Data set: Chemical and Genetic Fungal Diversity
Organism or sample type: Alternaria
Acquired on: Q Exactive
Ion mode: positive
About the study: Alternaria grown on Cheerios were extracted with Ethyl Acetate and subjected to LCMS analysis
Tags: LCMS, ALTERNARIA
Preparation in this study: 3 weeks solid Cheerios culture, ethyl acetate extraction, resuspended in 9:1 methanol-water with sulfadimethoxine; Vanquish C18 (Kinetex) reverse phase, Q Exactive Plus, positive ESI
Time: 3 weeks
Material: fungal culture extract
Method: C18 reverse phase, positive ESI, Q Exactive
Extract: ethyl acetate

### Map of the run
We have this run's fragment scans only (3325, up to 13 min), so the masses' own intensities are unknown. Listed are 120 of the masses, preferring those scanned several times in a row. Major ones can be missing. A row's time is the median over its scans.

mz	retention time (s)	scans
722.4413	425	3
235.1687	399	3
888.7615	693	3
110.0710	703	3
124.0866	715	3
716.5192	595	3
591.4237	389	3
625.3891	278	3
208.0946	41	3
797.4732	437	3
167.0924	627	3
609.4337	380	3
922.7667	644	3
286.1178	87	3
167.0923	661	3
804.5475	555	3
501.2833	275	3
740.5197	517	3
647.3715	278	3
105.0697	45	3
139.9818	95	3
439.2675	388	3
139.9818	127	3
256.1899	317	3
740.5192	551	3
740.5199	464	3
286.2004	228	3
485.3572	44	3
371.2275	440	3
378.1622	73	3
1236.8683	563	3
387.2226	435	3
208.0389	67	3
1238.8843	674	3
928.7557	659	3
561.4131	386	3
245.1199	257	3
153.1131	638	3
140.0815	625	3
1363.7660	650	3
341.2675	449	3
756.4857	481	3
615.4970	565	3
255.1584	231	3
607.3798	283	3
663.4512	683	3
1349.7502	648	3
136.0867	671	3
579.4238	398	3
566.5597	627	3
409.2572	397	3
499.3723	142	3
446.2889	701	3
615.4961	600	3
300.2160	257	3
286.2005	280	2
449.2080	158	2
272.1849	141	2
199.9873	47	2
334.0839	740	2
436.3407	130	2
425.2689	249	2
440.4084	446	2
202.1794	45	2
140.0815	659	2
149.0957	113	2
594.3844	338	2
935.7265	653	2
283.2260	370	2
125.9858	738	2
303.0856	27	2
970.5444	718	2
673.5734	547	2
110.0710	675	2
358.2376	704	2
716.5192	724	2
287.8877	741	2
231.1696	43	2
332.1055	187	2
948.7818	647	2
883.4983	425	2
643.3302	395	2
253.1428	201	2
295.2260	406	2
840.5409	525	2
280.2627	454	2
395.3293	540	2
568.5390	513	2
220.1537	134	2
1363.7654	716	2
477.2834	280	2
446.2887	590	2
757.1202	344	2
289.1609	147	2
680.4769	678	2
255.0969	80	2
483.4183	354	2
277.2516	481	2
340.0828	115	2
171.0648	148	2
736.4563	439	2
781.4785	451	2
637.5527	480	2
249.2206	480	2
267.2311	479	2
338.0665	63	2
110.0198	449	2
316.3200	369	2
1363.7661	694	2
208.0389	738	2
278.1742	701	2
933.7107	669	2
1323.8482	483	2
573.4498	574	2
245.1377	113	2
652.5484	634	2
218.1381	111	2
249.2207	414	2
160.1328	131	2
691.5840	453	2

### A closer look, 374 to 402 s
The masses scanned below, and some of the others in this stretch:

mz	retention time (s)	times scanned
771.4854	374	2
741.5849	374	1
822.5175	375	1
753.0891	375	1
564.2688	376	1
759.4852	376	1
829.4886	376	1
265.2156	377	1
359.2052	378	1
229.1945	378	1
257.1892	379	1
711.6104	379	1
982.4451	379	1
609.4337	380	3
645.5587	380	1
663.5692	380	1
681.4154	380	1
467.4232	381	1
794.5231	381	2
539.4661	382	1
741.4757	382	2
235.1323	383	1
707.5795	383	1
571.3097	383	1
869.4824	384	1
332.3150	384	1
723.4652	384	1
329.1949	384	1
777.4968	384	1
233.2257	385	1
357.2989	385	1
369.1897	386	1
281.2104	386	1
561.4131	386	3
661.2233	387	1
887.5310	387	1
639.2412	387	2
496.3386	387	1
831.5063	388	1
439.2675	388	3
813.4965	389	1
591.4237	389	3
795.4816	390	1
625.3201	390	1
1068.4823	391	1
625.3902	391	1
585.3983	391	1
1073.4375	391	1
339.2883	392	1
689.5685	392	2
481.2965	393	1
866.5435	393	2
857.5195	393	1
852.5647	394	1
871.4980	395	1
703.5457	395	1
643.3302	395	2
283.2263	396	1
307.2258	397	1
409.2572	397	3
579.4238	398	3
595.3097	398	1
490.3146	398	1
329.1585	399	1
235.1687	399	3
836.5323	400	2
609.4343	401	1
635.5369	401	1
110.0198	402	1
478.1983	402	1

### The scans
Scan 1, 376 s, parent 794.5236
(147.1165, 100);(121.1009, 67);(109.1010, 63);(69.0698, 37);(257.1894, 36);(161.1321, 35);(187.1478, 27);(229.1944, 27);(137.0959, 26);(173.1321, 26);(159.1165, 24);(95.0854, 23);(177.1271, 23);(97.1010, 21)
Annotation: Tentatively Roselipin 1B, CCC(C)CC(C)CC(C)C(OC1OC(CO)C(O)C(O)C1O)C(C)C=C(C)C(O)C(C)C=C(C)C(O)C(C)C=C(C)C(=O)OCC(O)C(O)C(O)CO or a related isomer (C40H72O14, [M+NH4]+).
Structure candidates for C40H72O14 [M+NH4]+, most likely first: Roselipin 1B, CCC(C)CC(C)CC(C)C(OC1OC(CO)C(O)C(O)C1O)C(C)C=C(C)C(O)C(C)C=C(C)C(O)C(C)C=C(C)C(=O)OCC(O)C(O)C(O)CO: 0.35; CCC(C)CC(C)CC(C)C(OC1OC(CO)C(O)C(O)C1O)C(C)C=C(C)CC(C)(O)C=C(C)C(O)C(C)C=C(C)C(=O)OCC(O)C(O)C(O)CO: 0.04; other: 0.61
Peaks: 257.1894 = C18H25O+; 229.1944 = C17H25+; 187.1478 = C14H19+; 177.1271 = C12H17O+; 173.1321 = C13H17+; 161.1321 = C12H17+; 159.1165 = C12H15+; 147.1165 = C11H15+; 137.0959 = C9H13O+; 109.1010 = C8H13+; 97.1010 = C7H13+; 95.0854 = C7H11+; 69.0698 = C5H9+

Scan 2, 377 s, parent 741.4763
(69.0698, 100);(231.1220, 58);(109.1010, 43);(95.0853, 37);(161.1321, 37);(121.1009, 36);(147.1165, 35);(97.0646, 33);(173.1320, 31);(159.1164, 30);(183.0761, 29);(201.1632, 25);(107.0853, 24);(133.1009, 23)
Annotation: Formula candidates: C40H69O12+, score 0.78. The first would be C40H68O12 as [M+H]+. Assuming C40H69O12+: fragments: 231.1220 C11H19O5+, 201.1632 C15H21+, 173.1320 C13H17+, 161.1321 C12H17+, 159.1164 C12H15+, 147.1165 C11H15+, 133.1009 C10H13+, 109.1010 C8H13+, 107.0853 C8H11+, 97.0646 C6H9O+, 95.0853 C7H11+, 69.0698 C5H9+.

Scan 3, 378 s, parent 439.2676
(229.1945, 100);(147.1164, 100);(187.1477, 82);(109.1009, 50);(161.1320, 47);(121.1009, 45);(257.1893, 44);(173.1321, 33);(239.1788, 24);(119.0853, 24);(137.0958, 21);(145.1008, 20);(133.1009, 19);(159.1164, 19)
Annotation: Likely formula C24H38O7 ([M+H]+, ion C24H39O7+).
Peaks: 257.1893 = C18H25O+; 239.1788 = C18H23+; 229.1945 = C17H25+; 187.1477 = C14H19+; 173.1321 = C13H17+; 161.1320 = C12H17+; 159.1164 = C12H15+; 147.1164 = C11H15+; 145.1008 = C11H13+; 137.0958 = C9H13O+; 133.1009 = C10H13+; 119.0853 = C9H11+; 109.1009 = C8H13+

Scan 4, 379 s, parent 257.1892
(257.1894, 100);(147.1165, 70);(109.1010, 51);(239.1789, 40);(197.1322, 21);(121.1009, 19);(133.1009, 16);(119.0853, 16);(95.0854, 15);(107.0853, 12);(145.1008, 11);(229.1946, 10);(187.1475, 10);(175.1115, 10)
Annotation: Ion formula C18H25O+; adduct and structure open.
Peaks: 257.1894 = C18H25O+ precursor; 239.1789 = C18H23+; 229.1946 = C17H25+; 197.1322 = C15H17+; 187.1475 = C14H19+; 175.1115 = C12H15O+; 147.1165 = C11H15+; 145.1008 = C11H13+; 133.1009 = C10H13+; 119.0853 = C9H11+; 109.1010 = C8H13+; 107.0853 = C8H11+; 95.0854 = C7H11+

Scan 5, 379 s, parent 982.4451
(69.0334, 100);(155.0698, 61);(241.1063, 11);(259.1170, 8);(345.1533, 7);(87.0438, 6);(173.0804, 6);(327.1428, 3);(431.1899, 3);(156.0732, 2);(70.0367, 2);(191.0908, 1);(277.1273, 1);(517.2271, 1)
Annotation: Likely formula C44H68O23 ([M+NH4]+, ion C44H72NO23+).
Structure candidates for C44H68O23 [M+NH4]+, most likely first: CC(O)CC(=O)OC(C)CC(=O)OC(C)CC(=O)OC(C)CC(=O)OC(C)CC(=O)OC(C)CC(=O)OC(C)CC(=O)OC(C)CC(=O)OC(C)CC(=O)OC(C)CC(=O)OC(C)CC(=O)O (in silico): 0.19; other: 0.81
Peaks: 345.1533 = C16H25O8+; 259.1170 = C12H19O6+; 241.1063 = C12H17O5+; 173.0804 = C8H13O4+; 155.0698 = C8H11O3+; 87.0438 = C4H7O2+; 69.0334 = C4H5O+

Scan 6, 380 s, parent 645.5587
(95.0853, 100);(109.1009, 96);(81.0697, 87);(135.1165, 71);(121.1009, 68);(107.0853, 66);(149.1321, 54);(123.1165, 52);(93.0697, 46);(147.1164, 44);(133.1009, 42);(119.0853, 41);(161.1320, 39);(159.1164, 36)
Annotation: Formula only (level 4): ion C45H73O2+; adduct uncertain.
Peaks: 161.1320 = C12H17+; 159.1164 = C12H15+; 149.1321 = C11H17+; 147.1164 = C11H15+; 135.1165 = C10H15+; 133.1009 = C10H13+; 123.1165 = C9H15+; 119.0853 = C9H11+; 109.1009 = C8H13+; 107.0853 = C8H11+; 95.0853 = C7H11+; 93.0697 = C7H9+; 81.0697 = C6H9+

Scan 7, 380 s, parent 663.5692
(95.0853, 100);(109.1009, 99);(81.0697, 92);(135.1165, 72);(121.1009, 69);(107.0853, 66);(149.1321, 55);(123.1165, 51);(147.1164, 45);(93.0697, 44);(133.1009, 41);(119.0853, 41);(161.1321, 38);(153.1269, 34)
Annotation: Tentative composition C45H75O3+.
Peaks: 161.1321 = C12H17+; 153.1269 = C10H17O+; 149.1321 = C11H17+; 147.1164 = C11H15+; 135.1165 = C10H15+; 133.1009 = C10H13+; 123.1165 = C9H15+; 119.0853 = C9H11+; 109.1009 = C8H13+; 107.0853 = C8H11+; 95.0853 = C7H11+; 93.0697 = C7H9+; 81.0697 = C6H9+

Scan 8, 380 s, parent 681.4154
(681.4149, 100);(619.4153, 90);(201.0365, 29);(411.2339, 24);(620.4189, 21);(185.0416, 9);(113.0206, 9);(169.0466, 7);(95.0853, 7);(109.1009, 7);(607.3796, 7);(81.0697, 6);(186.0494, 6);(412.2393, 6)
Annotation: Fragments with one fitting formula: 109.1009 C8H13+, 95.0853 C7H11+, 81.0697 C6H9+.

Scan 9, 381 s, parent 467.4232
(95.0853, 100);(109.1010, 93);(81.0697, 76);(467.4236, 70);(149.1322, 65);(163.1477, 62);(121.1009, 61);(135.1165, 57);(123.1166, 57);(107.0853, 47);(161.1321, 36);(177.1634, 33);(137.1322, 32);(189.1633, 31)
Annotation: Ion formula C33H55O+; adduct and structure open.
Peaks: 467.4236 = C33H55O+ precursor; 189.1633 = C14H21+; 177.1634 = C13H21+; 163.1477 = C12H19+; 161.1321 = C12H17+; 149.1322 = C11H17+; 137.1322 = C10H17+; 135.1165 = C10H15+; 123.1166 = C9H15+; 109.1010 = C8H13+; 107.0853 = C8H11+; 95.0853 = C7H11+; 81.0697 = C6H9+

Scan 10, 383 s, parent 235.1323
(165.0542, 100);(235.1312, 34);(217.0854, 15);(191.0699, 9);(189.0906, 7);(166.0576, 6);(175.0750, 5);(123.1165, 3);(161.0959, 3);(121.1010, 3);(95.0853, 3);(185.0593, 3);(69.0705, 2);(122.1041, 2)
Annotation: Ion formula C14H19O3+; adduct and structure open.
Peaks: 235.1312 = C14H19O3+ precursor; 191.0699 = C11H11O3+; 189.0906 = C12H13O2+; 175.0750 = C11H11O2+; 165.0542 = C9H9O3+

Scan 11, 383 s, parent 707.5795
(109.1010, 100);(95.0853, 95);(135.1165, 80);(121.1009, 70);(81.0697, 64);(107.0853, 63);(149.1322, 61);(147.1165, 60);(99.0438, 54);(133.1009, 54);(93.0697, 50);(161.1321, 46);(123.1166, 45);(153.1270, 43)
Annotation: Formula candidates: C43H79O7+, score 0.88. The first would be C43H78O7 as [M+H]+. Assuming C43H79O7+: peaks explained: 161.1321 C12H17+, 153.1270 C10H17O+, 149.1322 C11H17+, 147.1165 C11H15+, 135.1165 C10H15+, 133.1009 C10H13+, 123.1166 C9H15+, 109.1010 C8H13+, 107.0853 C8H11+, 99.0438 C5H7O2+, 95.0853 C7H11+, 93.0697 C7H9+, 81.0697 C6H9+.

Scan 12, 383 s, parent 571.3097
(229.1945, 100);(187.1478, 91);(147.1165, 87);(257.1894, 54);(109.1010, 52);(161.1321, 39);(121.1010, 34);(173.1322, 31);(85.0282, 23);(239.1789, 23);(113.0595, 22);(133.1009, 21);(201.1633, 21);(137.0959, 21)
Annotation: Likely formula C29H46O11 ([M+H]+, ion C29H47O11+).
Peaks: 257.1894 = C18H25O+; 239.1789 = C18H23+; 229.1945 = C17H25+; 201.1633 = C15H21+; 187.1478 = C14H19+; 173.1322 = C13H17+; 161.1321 = C12H17+; 147.1165 = C11H15+; 137.0959 = C9H13O+; 133.1009 = C10H13+; 113.0595 = C6H9O2+; 109.1010 = C8H13+; 85.0282 = C4H5O2+

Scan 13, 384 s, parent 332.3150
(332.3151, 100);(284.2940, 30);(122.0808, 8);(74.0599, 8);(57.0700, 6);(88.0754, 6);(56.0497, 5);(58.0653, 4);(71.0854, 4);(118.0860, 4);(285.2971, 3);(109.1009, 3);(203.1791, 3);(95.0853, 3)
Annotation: Ion formula C19H42NO3+; adduct and structure open.
Peaks: 332.3151 = C19H42NO3+ precursor; 284.2940 = C18H38NO+; 122.0808 = C4H12NO3+; 118.0860 = C5H12NO2+; 109.1009 = C8H13+; 95.0853 = C7H11+; 88.0754 = C4H10NO+; 74.0599 = C3H8NO+; 71.0854 = C5H11+; 58.0653 = C3H8N+; 57.0700 = C4H9+; 56.0497 = C3H6N+

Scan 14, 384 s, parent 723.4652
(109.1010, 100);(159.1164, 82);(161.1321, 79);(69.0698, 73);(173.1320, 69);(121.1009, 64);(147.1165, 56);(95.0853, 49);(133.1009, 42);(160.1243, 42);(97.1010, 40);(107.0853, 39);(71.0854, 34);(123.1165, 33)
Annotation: Fragments with one fitting formula: 173.1320 C13H17+, 161.1321 C12H17+, 159.1164 C12H15+, 147.1165 C11H15+, 133.1009 C10H13+, 123.1165 C9H15+, 109.1010 C8H13+, 107.0853 C8H11+, 97.1010 C7H13+, 95.0853 C7H11+, 71.0854 C5H11+, 69.0698 C5H9+.

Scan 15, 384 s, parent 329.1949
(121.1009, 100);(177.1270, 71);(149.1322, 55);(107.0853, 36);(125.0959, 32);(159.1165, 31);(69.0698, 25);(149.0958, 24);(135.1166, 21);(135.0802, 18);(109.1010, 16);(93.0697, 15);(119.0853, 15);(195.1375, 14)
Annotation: Tentative composition C17H29O6+.
Peaks: 195.1375 = C12H19O2+; 177.1270 = C12H17O+; 159.1165 = C12H15+; 149.1322 = C11H17+; 149.0958 = C10H13O+; 135.1166 = C10H15+; 135.0802 = C9H11O+; 125.0959 = C8H13O+; 119.0853 = C9H11+; 109.1010 = C8H13+; 107.0853 = C8H11+; 93.0697 = C7H9+; 69.0698 = C5H9+

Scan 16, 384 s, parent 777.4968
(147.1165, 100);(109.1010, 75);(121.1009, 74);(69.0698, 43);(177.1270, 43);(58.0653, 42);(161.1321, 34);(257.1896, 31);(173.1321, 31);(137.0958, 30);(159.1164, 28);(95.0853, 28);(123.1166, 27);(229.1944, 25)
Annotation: Elutes with scan 1, and together they fit one molecule, C40H72O14, as [M+NH4]+ there and [M+H]+ here. Without that clue: Fragments with one fitting formula: 173.1321 C13H17+, 161.1321 C12H17+, 159.1164 C12H15+, 147.1165 C11H15+, 137.0958 C9H13O+, 123.1166 C9H15+, 109.1010 C8H13+, 95.0853 C7H11+, 69.0698 C5H9+, 58.0653 C3H8N+.

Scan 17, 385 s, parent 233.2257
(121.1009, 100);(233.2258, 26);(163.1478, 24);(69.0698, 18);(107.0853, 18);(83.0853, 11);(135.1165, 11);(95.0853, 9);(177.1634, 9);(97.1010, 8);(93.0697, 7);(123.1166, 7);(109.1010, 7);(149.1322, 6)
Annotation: Ion formula C17H29+; adduct and structure open.
Peaks: 233.2258 = C17H29+ precursor; 177.1634 = C13H21+; 163.1478 = C12H19+; 149.1322 = C11H17+; 135.1165 = C10H15+; 123.1166 = C9H15+; 109.1010 = C8H13+; 107.0853 = C8H11+; 97.1010 = C7H13+; 95.0853 = C7H11+; 93.0697 = C7H9+; 83.0853 = C6H11+; 69.0698 = C5H9+

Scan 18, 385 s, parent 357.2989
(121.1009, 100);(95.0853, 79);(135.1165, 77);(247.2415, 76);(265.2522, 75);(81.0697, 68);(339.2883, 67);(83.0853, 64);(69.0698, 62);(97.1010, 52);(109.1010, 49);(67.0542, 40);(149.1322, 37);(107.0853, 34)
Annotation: Ion formula C21H41O4+; adduct and structure open.
Peaks: 339.2883 = C21H39O3+; 265.2522 = C18H33O+; 247.2415 = C18H31+; 149.1322 = C11H17+; 135.1165 = C10H15+; 109.1010 = C8H13+; 107.0853 = C8H11+; 97.1010 = C7H13+; 95.0853 = C7H11+; 83.0853 = C6H11+; 81.0697 = C6H9+; 69.0698 = C5H9+; 67.0542 = C5H7+

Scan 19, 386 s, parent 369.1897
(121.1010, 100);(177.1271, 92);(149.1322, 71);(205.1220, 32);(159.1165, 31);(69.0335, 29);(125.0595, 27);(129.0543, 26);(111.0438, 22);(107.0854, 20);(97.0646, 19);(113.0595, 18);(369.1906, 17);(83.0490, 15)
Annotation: Ion formula C19H29O7+; adduct and structure open.
Peaks: 369.1906 = C19H29O7+ precursor; 205.1220 = C13H17O2+; 177.1271 = C12H17O+; 159.1165 = C12H15+; 149.1322 = C11H17+; 129.0543 = C6H9O3+; 125.0595 = C7H9O2+; 113.0595 = C6H9O2+; 111.0438 = C6H7O2+; 107.0854 = C8H11+; 97.0646 = C6H9O+; 83.0490 = C5H7O+; 69.0335 = C4H5O+

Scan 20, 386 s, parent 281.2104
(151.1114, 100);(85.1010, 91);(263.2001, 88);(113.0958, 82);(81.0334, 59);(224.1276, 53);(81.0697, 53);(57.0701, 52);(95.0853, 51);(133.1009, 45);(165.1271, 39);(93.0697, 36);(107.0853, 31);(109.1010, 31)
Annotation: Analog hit: FA 18:3;O2 | [M+H-H2O]+ | delta -12.0000 | -C. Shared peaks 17, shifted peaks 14. Ion formula C17H29O3+. The scaffold is a hypothesis.
Peaks: 263.2001 = C17H27O2+; 165.1271 = C11H17O+; 151.1114 = C10H15O+; 133.1009 = C10H13+; 113.0958 = C7H13O+; 109.1010 = C8H13+; 107.0853 = C8H11+; 95.0853 = C7H11+; 93.0697 = C7H9+; 85.1010 = C6H13+; 81.0697 = C6H9+; 81.0334 = C5H5O+; 57.0701 = C4H9+

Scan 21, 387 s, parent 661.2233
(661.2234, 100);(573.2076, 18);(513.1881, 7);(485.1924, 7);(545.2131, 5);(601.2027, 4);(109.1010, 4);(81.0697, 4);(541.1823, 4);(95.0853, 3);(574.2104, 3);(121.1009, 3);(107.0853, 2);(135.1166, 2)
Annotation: [M+Na]+ of C34H38O12; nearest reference CC(=O)OC1(C)C(=O)C2=COC3(C=C2C(=C2C(=O)C(C)(OC(C)=O)C(=O)C4=COC5(CCCC(C)O5)CC42)C1=O)CCCC(C)O3, or a close isomer.
Peaks: 661.2234 = C34H38NaO12+ precursor; 601.2027 = C32H34NaO10+; 573.2076 = C31H34NaO9+; 545.2131 = C30H34NaO8+; 485.1924 = C28H30NaO6+; 81.0697 = C6H9+

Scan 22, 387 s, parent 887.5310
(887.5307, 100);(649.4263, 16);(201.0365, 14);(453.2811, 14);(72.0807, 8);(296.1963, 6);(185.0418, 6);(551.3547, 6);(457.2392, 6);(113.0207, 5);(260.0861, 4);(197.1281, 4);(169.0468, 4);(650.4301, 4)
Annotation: Fragments with one fitting formula: 72.0807 C4H10N+.

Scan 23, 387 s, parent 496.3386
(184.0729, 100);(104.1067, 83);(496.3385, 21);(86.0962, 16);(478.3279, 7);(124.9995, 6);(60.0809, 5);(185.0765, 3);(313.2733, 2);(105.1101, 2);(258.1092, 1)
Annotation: Fragments are those of a lysophosphatidylcholine. Mass fits LPC 16:0, C24H50NO7P, as [M+H]+. Branching and the place of the chain on the backbone are not determined.
Peaks: 496.3385 = C24H51NO7P+ precursor; 478.3279 = C24H49NO6P+; 184.0729 = C5H15NO4P+; 124.9995 = C2H6O4P+; 104.1067 = C5H14NO+; 86.0962 = C5H12N+; 60.0809 = C3H10N+

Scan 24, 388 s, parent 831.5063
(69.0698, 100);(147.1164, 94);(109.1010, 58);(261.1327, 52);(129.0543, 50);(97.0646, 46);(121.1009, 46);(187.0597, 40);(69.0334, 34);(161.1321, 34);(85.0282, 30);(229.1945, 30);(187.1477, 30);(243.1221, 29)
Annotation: Tentative composition C43H75O15+. Another ion of the same compound would help confirm this.
Peaks: 261.1327 = C12H21O6+; 243.1221 = C12H19O5+; 229.1945 = C17H25+; 187.1477 = C14H19+; 187.0597 = C8H11O5+; 161.1321 = C12H17+; 147.1164 = C11H15+; 129.0543 = C6H9O3+; 109.1010 = C8H13+; 97.0646 = C6H9O+; 85.0282 = C4H5O2+; 69.0698 = C5H9+; 69.0334 = C4H5O+

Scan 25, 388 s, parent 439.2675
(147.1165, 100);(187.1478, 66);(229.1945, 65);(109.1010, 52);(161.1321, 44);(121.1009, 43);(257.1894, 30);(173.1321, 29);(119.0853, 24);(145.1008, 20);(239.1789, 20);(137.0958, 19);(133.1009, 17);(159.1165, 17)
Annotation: Likely formula C24H38O7 ([M+H]+, ion C24H39O7+).
Peaks: 257.1894 = C18H25O+; 239.1789 = C18H23+; 229.1945 = C17H25+; 187.1478 = C14H19+; 173.1321 = C13H17+; 161.1321 = C12H17+; 159.1165 = C12H15+; 147.1165 = C11H15+; 145.1008 = C11H13+; 137.0958 = C9H13O+; 133.1009 = C10H13+; 119.0853 = C9H11+; 109.1010 = C8H13+

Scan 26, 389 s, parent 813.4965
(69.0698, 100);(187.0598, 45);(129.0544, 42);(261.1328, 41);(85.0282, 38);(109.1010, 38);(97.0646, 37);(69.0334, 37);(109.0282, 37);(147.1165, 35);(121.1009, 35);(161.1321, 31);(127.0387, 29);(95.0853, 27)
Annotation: Tentative composition C43H73O14+.
Peaks: 261.1328 = C12H21O6+; 187.0598 = C8H11O5+; 161.1321 = C12H17+; 147.1165 = C11H15+; 129.0544 = C6H9O3+; 127.0387 = C6H7O3+; 109.1010 = C8H13+; 109.0282 = C6H5O2+; 97.0646 = C6H9O+; 95.0853 = C7H11+; 85.0282 = C4H5O2+; 69.0698 = C5H9+; 69.0334 = C4H5O+

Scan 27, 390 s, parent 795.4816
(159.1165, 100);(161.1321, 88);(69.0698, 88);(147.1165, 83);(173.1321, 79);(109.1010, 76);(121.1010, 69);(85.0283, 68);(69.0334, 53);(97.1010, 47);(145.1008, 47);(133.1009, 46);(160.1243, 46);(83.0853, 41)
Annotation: Fragments with one fitting formula: 173.1321 C13H17+, 161.1321 C12H17+, 159.1165 C12H15+, 147.1165 C11H15+, 145.1008 C11H13+, 133.1009 C10H13+, 109.1010 C8H13+, 97.1010 C7H13+, 85.0283 C4H5O2+, 83.0853 C6H11+, 69.0698 C5H9+, 69.0334 C4H5O+.

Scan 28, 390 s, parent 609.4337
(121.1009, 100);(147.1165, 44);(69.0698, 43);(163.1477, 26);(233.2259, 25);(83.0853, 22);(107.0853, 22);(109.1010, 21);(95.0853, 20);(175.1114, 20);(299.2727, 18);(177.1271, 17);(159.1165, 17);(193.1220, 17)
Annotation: Tentative composition C35H61O8+. Another ion of the same compound would help confirm this.
Peaks: 299.2727 = C22H35+; 233.2259 = C17H29+; 193.1220 = C12H17O2+; 177.1271 = C12H17O+; 175.1114 = C12H15O+; 163.1477 = C12H19+; 159.1165 = C12H15+; 147.1165 = C11H15+; 109.1010 = C8H13+; 107.0853 = C8H11+; 95.0853 = C7H11+; 83.0853 = C6H11+; 69.0698 = C5H9+

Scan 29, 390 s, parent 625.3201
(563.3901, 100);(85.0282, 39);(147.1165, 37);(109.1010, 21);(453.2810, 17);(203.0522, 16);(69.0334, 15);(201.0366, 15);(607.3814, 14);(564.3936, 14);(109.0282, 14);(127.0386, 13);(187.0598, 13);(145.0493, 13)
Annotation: Tentative composition C32H49O12+.
Peaks: 187.0598 = C8H11O5+; 147.1165 = C11H15+; 145.0493 = C6H9O4+; 127.0386 = C6H7O3+; 109.1010 = C8H13+; 109.0282 = C6H5O2+; 85.0282 = C4H5O2+; 69.0334 = C4H5O+

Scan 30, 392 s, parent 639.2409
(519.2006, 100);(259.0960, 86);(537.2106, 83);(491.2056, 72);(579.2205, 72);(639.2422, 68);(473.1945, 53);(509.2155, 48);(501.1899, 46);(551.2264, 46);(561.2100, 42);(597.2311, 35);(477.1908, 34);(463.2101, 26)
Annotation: Appears at about the same time as scan 21, and the two masses fit one molecule, C34H38O12, as [M+Na]+ there and [M+H]+ here. [M+H]+ of C34H38O12; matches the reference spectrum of CC(=O)OC1(C)C(=O)C2=COC3(C=C2C(=C2C(=O)C(C)(OC(C)=O)C(=O)C4=COC5(CCCC(C)O5)CC42)C1=O)CCCC(C)O3. Isomers are not excluded.
Peaks: 639.2422 = C34H39O12+ precursor; 597.2311 = C32H37O11+; 579.2205 = C32H35O10+; 561.2100 = C32H33O9+; 551.2264 = C31H35O9+; 537.2106 = C30H33O9+; 519.2006 = C30H31O8+; 509.2155 = C29H33O8+; 501.1899 = C30H29O7+; 491.2056 = C29H31O7+; 477.1908 = C28H29O7+; 473.1945 = C29H29O6+; 463.2101 = C28H31O6+; 259.0960 = C15H15O4+

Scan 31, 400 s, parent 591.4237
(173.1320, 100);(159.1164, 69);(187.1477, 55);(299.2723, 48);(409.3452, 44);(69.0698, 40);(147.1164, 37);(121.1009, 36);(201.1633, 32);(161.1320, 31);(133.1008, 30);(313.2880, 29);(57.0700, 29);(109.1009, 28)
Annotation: Ion formula C35H59O7+; adduct and structure open. Likely class: Steroids and steroid derivatives.
Peaks: 409.3452 = C29H45O+; 313.2880 = C23H37+; 299.2723 = C22H35+; 201.1633 = C15H21+; 187.1477 = C14H19+; 173.1320 = C13H17+; 161.1320 = C12H17+; 159.1164 = C12H15+; 147.1164 = C11H15+; 133.1008 = C10H13+; 109.1009 = C8H13+; 69.0698 = C5H9+; 57.0700 = C4H9+

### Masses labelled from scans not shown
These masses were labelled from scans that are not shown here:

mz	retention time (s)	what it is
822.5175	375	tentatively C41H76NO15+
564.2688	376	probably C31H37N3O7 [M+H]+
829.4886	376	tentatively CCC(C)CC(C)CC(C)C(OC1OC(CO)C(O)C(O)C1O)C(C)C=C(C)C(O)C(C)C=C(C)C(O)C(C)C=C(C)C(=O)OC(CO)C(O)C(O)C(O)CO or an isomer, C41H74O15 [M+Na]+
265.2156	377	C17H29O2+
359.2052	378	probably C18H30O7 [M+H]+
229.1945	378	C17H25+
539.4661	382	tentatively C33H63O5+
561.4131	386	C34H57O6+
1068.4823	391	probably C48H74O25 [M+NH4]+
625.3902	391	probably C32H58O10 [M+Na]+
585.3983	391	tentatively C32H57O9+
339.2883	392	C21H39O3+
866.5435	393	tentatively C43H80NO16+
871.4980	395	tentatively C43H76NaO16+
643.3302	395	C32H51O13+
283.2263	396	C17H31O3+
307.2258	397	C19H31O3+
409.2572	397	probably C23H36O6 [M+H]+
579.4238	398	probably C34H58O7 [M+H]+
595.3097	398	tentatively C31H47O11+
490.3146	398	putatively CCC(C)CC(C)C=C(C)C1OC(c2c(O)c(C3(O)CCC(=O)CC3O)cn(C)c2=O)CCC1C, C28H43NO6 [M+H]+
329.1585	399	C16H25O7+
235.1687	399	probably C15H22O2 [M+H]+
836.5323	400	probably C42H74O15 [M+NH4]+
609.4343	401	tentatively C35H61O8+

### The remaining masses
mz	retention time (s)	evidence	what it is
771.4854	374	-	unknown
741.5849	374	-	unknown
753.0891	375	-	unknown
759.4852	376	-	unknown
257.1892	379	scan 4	C18H25O+
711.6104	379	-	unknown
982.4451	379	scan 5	probably C44H68O23 [M+NH4]+
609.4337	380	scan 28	tentatively C35H61O8+
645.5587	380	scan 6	C45H73O2+
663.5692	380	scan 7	tentatively C45H75O3+
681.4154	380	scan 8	unknown
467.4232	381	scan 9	C33H55O+
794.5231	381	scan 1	tentatively Roselipin 1B or an isomer, C40H72O14 [M+NH4]+
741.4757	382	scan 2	unknown
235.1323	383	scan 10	C14H19O3+
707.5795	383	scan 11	unknown
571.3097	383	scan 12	probably C29H46O11 [M+H]+
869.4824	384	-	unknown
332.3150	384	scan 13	C19H42NO3+
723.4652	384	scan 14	unknown
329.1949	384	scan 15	tentatively C17H29O6+
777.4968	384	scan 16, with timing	probably [M+H]+ of the molecule that gives 794.5231 (tentatively Roselipin 1B or an isomer)
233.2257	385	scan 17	C17H29+
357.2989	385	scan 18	C21H41O4+
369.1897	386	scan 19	C19H29O7+
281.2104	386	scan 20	C17H29O3+
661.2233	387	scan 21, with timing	probably [M+Na]+ of the molecule that gives 639.2412 (C34H38O12)
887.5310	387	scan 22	unknown
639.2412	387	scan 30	putatively CC(=O)OC1(C)C(=O)C2=COC3(C=C2C(=C2C(=O)C(C)(OC(C)=O)C(=O)C4=COC5(CCCC(C)O5)CC42)C1=O)CCCC(C)O3, C34H38O12 [M+H]+
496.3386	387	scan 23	LPC 16:0, C24H50NO7P [M+H]+
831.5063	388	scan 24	tentatively C43H75O15+
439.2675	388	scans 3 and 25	probably C24H38O7 [M+H]+
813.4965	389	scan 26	tentatively C43H73O14+
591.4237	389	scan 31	C35H59O7+
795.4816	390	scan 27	unknown
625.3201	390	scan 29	tentatively C32H49O12+
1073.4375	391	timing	probably [M+Na]+ of the molecule that gives 1068.4823 (C48H74O25)
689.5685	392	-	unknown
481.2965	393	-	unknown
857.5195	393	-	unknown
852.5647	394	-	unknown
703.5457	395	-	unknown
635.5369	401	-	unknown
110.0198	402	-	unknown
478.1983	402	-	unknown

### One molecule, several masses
- At 381 s, 2 masses probably come from one molecule, tentatively Roselipin 1B or an isomer (C40H72O14): 794.5231 [M+NH4]+ and 777.4968 [M+H]+.
- At 387 s, 2 masses probably come from one molecule, putatively CC(=O)OC1(C)C(=O)C2=COC3(C=C2C(=C2C(=O)C(C)(OC(C)=O)C(=O)C4=COC5(CCCC(C)O5)CC42)C1=O)CCCC(C)O3 (C34H38O12): 639.2412 [M+H]+ and 661.2233 [M+Na]+.
- At 391 s, 2 masses probably come from one molecule, C48H74O25: 1068.4823 [M+NH4]+ and 1073.4375 [M+Na]+.